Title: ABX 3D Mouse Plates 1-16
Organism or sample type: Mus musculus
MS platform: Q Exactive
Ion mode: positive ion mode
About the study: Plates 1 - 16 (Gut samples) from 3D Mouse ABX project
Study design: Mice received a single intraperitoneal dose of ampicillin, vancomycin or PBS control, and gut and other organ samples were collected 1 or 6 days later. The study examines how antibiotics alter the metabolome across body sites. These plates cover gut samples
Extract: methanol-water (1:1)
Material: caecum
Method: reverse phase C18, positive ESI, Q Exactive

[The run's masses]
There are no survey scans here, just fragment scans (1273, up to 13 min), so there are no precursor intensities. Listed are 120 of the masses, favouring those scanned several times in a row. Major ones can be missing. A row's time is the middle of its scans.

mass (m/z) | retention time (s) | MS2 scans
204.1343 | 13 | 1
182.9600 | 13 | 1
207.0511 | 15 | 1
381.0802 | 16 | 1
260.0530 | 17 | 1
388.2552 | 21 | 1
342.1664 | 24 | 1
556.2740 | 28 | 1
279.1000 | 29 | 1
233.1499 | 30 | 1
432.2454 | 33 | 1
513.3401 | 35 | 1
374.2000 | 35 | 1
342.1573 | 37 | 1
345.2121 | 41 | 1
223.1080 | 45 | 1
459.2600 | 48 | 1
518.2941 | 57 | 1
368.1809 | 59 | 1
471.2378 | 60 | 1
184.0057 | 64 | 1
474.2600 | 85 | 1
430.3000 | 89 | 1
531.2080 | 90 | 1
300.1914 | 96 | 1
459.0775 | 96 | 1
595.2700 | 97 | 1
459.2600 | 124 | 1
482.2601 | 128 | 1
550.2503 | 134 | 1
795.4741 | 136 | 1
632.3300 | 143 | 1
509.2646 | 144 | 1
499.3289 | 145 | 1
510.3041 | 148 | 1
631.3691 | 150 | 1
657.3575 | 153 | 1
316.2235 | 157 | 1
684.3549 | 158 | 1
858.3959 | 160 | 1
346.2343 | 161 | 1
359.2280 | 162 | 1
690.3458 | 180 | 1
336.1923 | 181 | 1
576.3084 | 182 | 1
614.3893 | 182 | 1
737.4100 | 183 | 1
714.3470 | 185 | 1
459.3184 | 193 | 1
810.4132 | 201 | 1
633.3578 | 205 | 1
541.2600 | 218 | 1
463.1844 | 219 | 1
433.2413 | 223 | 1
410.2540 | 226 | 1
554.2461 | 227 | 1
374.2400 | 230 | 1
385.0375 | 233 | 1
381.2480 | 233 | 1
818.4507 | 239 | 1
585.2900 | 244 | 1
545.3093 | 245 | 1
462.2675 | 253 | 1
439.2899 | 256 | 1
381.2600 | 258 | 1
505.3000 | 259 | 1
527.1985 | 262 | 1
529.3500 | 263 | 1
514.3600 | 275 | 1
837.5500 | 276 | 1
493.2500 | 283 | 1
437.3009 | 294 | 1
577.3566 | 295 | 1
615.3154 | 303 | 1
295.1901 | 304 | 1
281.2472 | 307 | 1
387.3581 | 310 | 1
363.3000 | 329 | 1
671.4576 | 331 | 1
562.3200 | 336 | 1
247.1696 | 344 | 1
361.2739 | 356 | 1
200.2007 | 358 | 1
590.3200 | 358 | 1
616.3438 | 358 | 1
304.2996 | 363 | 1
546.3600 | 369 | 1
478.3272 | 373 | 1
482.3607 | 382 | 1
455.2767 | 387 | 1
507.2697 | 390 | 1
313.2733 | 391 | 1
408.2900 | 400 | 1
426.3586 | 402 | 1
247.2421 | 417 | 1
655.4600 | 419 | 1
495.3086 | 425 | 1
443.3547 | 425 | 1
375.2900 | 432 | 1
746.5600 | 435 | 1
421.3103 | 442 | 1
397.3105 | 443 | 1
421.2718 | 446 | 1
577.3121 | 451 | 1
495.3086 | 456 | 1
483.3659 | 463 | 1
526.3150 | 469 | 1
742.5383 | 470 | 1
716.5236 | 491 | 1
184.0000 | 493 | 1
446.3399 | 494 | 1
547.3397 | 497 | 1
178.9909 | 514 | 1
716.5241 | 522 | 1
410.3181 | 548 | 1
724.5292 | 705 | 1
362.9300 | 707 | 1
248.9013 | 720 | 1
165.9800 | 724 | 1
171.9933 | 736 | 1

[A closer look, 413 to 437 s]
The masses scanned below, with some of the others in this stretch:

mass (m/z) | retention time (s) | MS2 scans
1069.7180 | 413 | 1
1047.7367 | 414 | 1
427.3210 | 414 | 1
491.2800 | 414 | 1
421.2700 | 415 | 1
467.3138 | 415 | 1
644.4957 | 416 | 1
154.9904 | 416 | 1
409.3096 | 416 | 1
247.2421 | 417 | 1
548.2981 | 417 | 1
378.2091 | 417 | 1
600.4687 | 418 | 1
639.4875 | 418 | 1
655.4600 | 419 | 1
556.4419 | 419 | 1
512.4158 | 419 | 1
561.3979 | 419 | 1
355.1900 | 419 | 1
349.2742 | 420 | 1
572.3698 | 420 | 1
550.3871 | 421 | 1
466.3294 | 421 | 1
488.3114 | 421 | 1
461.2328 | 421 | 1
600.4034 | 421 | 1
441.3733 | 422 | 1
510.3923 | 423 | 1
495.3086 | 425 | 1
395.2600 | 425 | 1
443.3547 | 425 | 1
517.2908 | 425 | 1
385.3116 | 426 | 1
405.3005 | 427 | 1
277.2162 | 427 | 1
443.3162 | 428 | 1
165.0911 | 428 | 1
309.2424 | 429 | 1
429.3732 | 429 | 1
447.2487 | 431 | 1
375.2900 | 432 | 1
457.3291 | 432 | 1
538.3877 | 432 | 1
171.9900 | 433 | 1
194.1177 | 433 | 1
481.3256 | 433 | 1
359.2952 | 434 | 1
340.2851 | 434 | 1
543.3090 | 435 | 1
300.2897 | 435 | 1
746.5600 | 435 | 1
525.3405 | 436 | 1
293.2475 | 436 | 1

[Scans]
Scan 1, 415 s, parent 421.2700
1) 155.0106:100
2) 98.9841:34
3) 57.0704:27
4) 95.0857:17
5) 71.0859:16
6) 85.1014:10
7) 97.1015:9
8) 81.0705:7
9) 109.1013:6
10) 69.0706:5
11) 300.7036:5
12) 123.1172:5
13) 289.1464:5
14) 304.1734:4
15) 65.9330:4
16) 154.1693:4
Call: Tentative composition C21H42O6P+. (p = 0.74).
Peaks: 57.0704 C4H9+; 69.0706 C5H9+; 71.0859 C5H11+; 81.0705 C6H9+; 85.1014 C6H13+; 95.0857 C7H11+; 97.1015 C7H13+; 98.9841 H4O4P+; 109.1013 C8H13+; 123.1172 C9H15+; 155.0106 C3H8O5P+
Chance of each structure for C21H41O6P [M+H]+: CPA(18:0/0:0), CCCCCCCCCCCCCCCCCC(=O)OCC1COP(=O)(O)O1, p=41%; none of these, p=59%

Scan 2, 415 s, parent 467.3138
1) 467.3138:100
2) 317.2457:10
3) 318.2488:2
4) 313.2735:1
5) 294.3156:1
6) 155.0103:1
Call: Tentative composition C28H44NaO4+. A better scan would help confirm this. (p = 0.75).
Peaks: 313.2735 C19H37O3+ (loss of C9H7NaO); 317.2457 C19H34NaO2+ (loss of C9H10O2); 467.3138 C28H44NaO4+ (precursor)

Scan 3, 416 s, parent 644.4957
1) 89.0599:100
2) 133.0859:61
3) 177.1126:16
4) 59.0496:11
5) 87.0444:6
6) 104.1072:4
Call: Ion C32H70NO11+, likely [M+NH4]+ of C32H66O11; structure open. (p = 0.88). Likely class: Organooxygen compounds.
Peaks: 59.0496 C3H7O+; 87.0444 C4H7O2+; 89.0599 C4H9O2+; 133.0859 C6H13O3+; 177.1126 C8H17O4+
Chance of each structure for C32H66O11 [M+NH4]+: CCCCCCCCCCCCOCCOCCOCCOCCOCCOCCOCCOCCOCCOCCO, p=37%; CC(C)CC(C)CC(CC(C)C)OCCOCCOCCOCCOCCOCCOCCOCCOCCOCCO, p=6%; CCCCCCCCCCC(C)OCCOCCOCCOCCOCCOCCOCCOCCOCCOCCO (in silico), p=4%; none of these, p=53%

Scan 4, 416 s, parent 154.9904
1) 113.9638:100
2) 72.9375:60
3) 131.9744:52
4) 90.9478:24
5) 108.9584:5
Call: Likely inorganic or metal-containing ion. (p = 0.80)

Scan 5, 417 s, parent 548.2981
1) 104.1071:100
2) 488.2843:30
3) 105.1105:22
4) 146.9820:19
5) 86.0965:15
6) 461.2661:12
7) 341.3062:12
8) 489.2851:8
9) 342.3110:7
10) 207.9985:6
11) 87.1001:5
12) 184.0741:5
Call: Tentatively the lipid LPS 18:0 (C24H48NO9P, [M+Na]+). (p = 0.63).
Peaks: 86.0965 C5H12N+; 104.1071 C5H14NO+; 146.9820 C2H5NaO4P+; 207.9985 C3H8NNaO6P+; 341.3062 C21H41O3+

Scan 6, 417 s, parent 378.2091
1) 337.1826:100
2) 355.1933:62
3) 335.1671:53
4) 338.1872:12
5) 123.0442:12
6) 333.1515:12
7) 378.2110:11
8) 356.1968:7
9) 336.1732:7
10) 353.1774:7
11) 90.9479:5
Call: Precursor loses C2H7N to 333.1515. By mass alone: 123.0442 C7H7O2+.

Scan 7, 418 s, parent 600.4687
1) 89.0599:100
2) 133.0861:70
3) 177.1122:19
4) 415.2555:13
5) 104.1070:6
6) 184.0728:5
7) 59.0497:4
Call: [M+NH4]+ of C30H62O10; probably Polidocanol, CCCCCCCCCCCCOCCOCCOCCOCCOCCOCCOCCOCCOCCO or a near isomer. (p = 0.84). Likely class: Organooxygen compounds.
Peaks: 59.0497 C3H7O+; 89.0599 C4H9O2+; 133.0861 C6H13O3+; 177.1122 C8H17O4+; 415.2555 C18H39O10+ (loss of C12H27N)

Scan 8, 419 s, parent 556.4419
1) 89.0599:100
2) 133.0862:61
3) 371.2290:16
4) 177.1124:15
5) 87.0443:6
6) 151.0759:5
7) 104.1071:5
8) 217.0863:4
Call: [M+NH4]+ of C28H58O9; probably Octaethylene glycol monododecyl ether, CCCCCCCCCCCCOCCOCCOCCOCCOCCOCCOCCOCCO or a near isomer. (p = 0.73). Likely class: Organooxygen compounds.
Peaks: 87.0443 C4H7O2+; 89.0599 C4H9O2+; 133.0862 C6H13O3+; 151.0759 C9H11O2+; 177.1124 C8H17O4+; 371.2290 C16H35O9+ (loss of C12H27N)

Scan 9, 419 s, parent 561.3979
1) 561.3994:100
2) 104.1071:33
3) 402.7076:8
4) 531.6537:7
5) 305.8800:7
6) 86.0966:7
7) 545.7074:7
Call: Comes out with scan 8, and together they fit one molecule, C28H58O9, as [M+NH4]+ there and [M+Na]+ here. Going by this scan only: By mass alone: 104.1071 C5H14NO+, 86.0966 C5H12N+.

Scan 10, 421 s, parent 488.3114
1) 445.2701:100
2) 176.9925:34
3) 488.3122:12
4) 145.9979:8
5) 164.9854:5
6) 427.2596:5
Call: Likely the lipid LPE O-18:1 (C23H48NO6P, [M+Na]+). (p = 0.72).
Peaks: 145.9979 C2H6NNaO3P+; 176.9925 C3H7NaO5P+; 427.2596 C21H41NaO5P+ (loss of C2H7NO); 445.2701 C21H43NaO6P+ (loss of C2H5N); 488.3122 C23H48NNaO6P+ (precursor)

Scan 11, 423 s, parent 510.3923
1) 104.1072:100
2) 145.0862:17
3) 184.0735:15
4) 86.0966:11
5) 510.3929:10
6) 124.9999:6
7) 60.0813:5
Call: Ion C26H57NO6P+, likely [M+H]+ of C26H56NO6P; structure open. (p = 0.89). Likely class: Glycerophospholipids.
Peaks: 60.0813 C3H10N+; 86.0966 C5H12N+; 104.1072 C5H14NO+; 124.9999 C2H6O4P+; 145.0862 C7H13O3+; 184.0735 C5H15NO4P+; 510.3929 C26H57NO6P+ (precursor)

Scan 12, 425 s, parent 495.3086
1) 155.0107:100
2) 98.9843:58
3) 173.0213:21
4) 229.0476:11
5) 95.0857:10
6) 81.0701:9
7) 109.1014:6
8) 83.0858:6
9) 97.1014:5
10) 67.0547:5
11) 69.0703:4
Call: Ion C24H48O8P+, likely [M+H]+ of C24H47O8P; structure open. (p = 0.99). Likely class: Glycerophospholipids.
Peaks: 67.0547 C5H7+; 69.0703 C5H9+; 81.0701 C6H9+; 83.0858 C6H11+; 95.0857 C7H11+; 97.1014 C7H13+; 98.9843 H4O4P+; 109.1014 C8H13+; 155.0107 C3H8O5P+; 173.0213 C3H10O6P+; 229.0476 C6H14O7P+

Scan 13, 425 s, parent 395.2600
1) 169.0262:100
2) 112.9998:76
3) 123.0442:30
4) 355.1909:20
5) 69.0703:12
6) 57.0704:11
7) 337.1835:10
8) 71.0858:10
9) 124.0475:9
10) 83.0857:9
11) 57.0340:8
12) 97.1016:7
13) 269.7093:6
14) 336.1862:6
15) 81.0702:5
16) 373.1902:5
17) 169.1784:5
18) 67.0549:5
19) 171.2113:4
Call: By mass alone: 123.0442 C7H7O2+, 97.1016 C7H13+, 83.0857 C6H11+, 81.0702 C6H9+, 71.0858 C5H11+, 69.0703 C5H9+, 57.0704 C4H9+, 57.0340 C3H5O+.

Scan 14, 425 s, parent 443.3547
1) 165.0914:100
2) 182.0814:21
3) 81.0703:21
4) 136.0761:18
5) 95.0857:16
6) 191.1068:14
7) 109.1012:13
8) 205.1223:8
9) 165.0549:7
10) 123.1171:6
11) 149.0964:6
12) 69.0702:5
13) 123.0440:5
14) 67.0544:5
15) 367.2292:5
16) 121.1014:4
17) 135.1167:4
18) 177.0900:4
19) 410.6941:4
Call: Ranked ion formulas (unconfirmed): C26H51O3S+, score 0.08. By mass alone: 165.0914 C10H13O2+, 149.0964 C10H13O+, 136.0761 C8H10NO+, 123.1171 C9H15+, 109.1012 C8H13+, 95.0857 C7H11+, 81.0703 C6H9+, 69.0702 C5H9+.

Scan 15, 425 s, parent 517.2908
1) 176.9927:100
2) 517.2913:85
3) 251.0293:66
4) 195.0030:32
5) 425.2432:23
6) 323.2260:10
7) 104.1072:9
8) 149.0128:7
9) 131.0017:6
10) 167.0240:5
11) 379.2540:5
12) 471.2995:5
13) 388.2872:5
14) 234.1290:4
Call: Appears at about the same time as scan 12, and together they fit one molecule, C24H47O8P, as [M+H]+ there and [M+Na]+ here. Tentatively the lipid LPG O-18:2 (C24H47O8P, [M+Na]+). (p = 0.65).
Peaks: 176.9927 C3H7NaO5P+; 195.0030 C3H9NaO6P+; 251.0293 C6H13NaO7P+; 425.2432 C21H39NaO5P+ (loss of C3H8O3); 517.2913 C24H47NaO8P+ (precursor)

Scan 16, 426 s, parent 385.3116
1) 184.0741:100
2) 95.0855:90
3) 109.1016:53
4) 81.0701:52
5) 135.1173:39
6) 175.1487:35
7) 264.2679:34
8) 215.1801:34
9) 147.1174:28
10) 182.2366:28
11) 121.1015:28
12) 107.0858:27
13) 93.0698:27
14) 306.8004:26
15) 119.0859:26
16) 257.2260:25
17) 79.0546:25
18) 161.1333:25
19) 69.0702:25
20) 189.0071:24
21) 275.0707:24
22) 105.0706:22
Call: By mass alone: 161.1333 C12H17+, 147.1174 C11H15+, 135.1173 C10H15+, 121.1015 C9H13+, 119.0859 C9H11+, 109.1016 C8H13+, 107.0858 C8H11+, 105.0706 C8H9+, 95.0855 C7H11+, 93.0698 C7H9+, 81.0701 C6H9+, 79.0546 C6H7+, 69.0702 C5H9+.

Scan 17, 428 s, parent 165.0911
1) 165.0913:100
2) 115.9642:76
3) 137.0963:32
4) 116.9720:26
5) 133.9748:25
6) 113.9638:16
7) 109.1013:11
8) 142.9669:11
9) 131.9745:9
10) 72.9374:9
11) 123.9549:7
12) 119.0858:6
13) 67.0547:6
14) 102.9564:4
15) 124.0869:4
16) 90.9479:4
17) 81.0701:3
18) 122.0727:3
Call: Ion C10H13O2+, likely [M+H]+ of C10H12O2; structure open. Much of the strong signal is not assigned to this ion.

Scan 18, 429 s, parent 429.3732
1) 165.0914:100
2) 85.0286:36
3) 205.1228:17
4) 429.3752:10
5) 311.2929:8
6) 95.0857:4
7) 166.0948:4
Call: Ion formula C29H49O2+; adduct and structure open. A better scan would help confirm this. (p = 0.96).
Peaks: 85.0286 C4H5O2+; 95.0857 C7H11+; 165.0914 C10H13O2+; 205.1228 C13H17O2+; 429.3752 C29H49O2+ (precursor)

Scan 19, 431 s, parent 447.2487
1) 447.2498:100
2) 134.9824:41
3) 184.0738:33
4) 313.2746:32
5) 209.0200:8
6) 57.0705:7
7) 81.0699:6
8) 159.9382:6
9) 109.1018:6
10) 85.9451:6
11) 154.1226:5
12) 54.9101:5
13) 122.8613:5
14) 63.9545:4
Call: By mass alone: 154.1226 C9H16NO+, 109.1018 C8H13+, 81.0699 C6H9+, 57.0705 C4H9+.

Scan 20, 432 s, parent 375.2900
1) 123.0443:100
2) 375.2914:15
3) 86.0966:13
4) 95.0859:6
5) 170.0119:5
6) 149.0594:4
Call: By mass alone: 123.0443 C7H7O2+, 95.0859 C7H11+, 86.0966 C5H12N+.

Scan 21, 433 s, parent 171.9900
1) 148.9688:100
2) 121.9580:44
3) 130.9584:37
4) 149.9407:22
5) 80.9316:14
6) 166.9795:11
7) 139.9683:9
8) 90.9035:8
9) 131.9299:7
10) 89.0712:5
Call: Likely inorganic or metal-containing ion. (p = 0.80)

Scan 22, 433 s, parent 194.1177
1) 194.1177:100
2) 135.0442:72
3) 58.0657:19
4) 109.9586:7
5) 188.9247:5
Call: Tentatively (4-carboxyphenyl)methyl-trimethylazanium, C[N+](C)(C)Cc1ccc(C(=O)O)cc1 (C11H16NO2, [M]+). (p = 0.56).
Peaks: 58.0657 C3H8N+ (loss of C8H8O2); 135.0442 C8H7O2+ (loss of C3H9N); 194.1177 C11H16NO2+ (precursor)
Chance of each structure for C11H16NO2 [M]+: (4-carboxyphenyl)methyl-trimethylazanium, C[N+](C)(C)Cc1ccc(C(=O)O)cc1, p=56%; (3-carboxyphenyl)methyl-trimethylazanium, C[N+](C)(C)Cc1cccc(C(=O)O)c1, p=6%; none of these, p=38%

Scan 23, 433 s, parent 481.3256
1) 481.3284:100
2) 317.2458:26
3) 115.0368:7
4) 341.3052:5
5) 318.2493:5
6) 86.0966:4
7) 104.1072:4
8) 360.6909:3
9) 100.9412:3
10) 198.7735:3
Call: By mass alone: 104.1072 C5H14NO+, 86.0966 C5H12N+.

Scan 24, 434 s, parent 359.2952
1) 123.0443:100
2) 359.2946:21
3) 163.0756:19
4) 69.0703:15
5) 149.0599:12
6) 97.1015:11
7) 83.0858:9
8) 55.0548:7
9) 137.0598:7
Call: Tentative composition C24H39O2+. A better scan would help confirm this. (p = 0.74).
Peaks: 55.0548 C4H7+; 69.0703 C5H9+; 83.0858 C6H11+; 97.1015 C7H13+; 123.0443 C7H7O2+; 137.0598 C8H9O2+; 149.0599 C9H9O2+; 163.0756 C10H11O2+ (loss of C14H28); 359.2946 C24H39O2+ (precursor)

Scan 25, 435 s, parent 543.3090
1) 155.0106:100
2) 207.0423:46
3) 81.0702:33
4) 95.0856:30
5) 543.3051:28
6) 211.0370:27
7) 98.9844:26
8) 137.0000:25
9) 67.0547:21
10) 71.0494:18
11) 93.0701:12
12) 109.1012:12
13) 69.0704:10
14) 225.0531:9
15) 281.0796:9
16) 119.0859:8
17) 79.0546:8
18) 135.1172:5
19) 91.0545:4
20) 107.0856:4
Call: Ranked ion formulas (unconfirmed): C28H48O8P+, score 0.36. By mass alone: 119.0859 C9H11+, 109.1012 C8H13+, 95.0856 C7H11+, 93.0701 C7H9+, 81.0702 C6H9+, 79.0546 C6H7+, 71.0494 C4H7O+, 69.0704 C5H9+, 67.0547 C5H7+.

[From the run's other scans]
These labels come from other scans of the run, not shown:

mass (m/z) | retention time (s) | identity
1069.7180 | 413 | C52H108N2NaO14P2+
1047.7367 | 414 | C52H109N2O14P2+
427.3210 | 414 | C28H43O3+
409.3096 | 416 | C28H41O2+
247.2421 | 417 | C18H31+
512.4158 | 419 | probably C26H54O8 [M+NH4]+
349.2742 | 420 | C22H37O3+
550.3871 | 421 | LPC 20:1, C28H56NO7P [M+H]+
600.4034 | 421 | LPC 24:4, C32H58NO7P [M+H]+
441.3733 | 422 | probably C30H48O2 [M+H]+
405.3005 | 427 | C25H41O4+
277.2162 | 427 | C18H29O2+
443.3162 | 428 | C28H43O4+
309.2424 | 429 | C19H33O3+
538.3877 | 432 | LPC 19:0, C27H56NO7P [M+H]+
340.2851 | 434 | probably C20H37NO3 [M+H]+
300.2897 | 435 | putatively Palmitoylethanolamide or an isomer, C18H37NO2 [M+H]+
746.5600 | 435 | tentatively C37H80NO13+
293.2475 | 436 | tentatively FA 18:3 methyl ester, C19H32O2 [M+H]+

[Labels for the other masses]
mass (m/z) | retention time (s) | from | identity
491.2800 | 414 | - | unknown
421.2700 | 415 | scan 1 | tentatively C21H42O6P+
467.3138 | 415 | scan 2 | tentatively C28H44NaO4+
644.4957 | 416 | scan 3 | probably C32H66O11 [M+NH4]+
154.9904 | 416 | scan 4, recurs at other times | probably an inorganic or metal-containing ion (perhaps background, or a peak's tail)
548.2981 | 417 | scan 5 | tentatively LPS 18:0, C24H48NO9P [M+Na]+
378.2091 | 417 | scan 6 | unknown
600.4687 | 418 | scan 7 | likely Polidocanol or an isomer, C30H62O10 [M+NH4]+, usually a lab contaminant
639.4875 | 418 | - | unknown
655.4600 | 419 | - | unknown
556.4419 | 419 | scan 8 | likely Octaethylene glycol monododecyl ether or an isomer, C28H58O9 [M+NH4]+, usually a lab contaminant
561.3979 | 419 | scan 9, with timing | probably [M+Na]+ of the molecule that gives 556.4419 (likely Octaethylene glycol monododecyl ether or an isomer), usually a lab contaminant
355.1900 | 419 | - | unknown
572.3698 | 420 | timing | probably [M+Na]+ of the molecule that gives 550.3871 (LPC 20:1)
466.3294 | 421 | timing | probably [M+H]+ of the molecule that gives 488.3114 (likely LPE O-18:1)
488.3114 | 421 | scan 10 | likely LPE O-18:1, C23H48NO6P [M+Na]+
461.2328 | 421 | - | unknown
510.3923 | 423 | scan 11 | probably C26H56NO6P [M+H]+
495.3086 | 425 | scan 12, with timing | probably [M+H]+ of the molecule that gives 517.2908 (tentatively LPG O-18:2)
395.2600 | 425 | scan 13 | unknown
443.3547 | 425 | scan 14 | unknown
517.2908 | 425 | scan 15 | tentatively LPG O-18:2, C24H47O8P [M+Na]+
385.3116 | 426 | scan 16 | unknown
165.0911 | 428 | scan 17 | probably C10H12O2 [M+H]+ (the spectrum may be mixed)
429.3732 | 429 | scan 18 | probably C29H49O2+
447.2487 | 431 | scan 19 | unknown
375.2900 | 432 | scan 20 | unknown
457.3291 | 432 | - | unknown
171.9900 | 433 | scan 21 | probably an inorganic or metal-containing ion
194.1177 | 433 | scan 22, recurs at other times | tentatively (4-carboxyphenyl)methyl-trimethylazanium, C11H16NO2 [M]+, usually a lab contaminant (perhaps background, or a peak's tail)
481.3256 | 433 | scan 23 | unknown
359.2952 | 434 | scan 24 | tentatively C24H39O2+
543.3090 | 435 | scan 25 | unknown
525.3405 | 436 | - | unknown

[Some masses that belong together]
- At 419 s, 2 masses probably come from one molecule, likely Octaethylene glycol monododecyl ether or an isomer (C28H58O9), usually a lab contaminant: 556.4419 [M+NH4]+ and 561.3979 [M+Na]+.
- At 421 s, 2 masses probably come from one molecule, LPC 20:1 (C28H56NO7P): 550.3871 [M+H]+ and 572.3698 [M+Na]+.
- At 421 s, 2 masses probably come from one molecule, likely LPE O-18:1 (C23H48NO6P): 488.3114 [M+Na]+ and 466.3294 [M+H]+.
- At 425 s, 2 masses probably come from one molecule, tentatively LPG O-18:2 (C24H47O8P): 517.2908 [M+Na]+ and 495.3086 [M+H]+.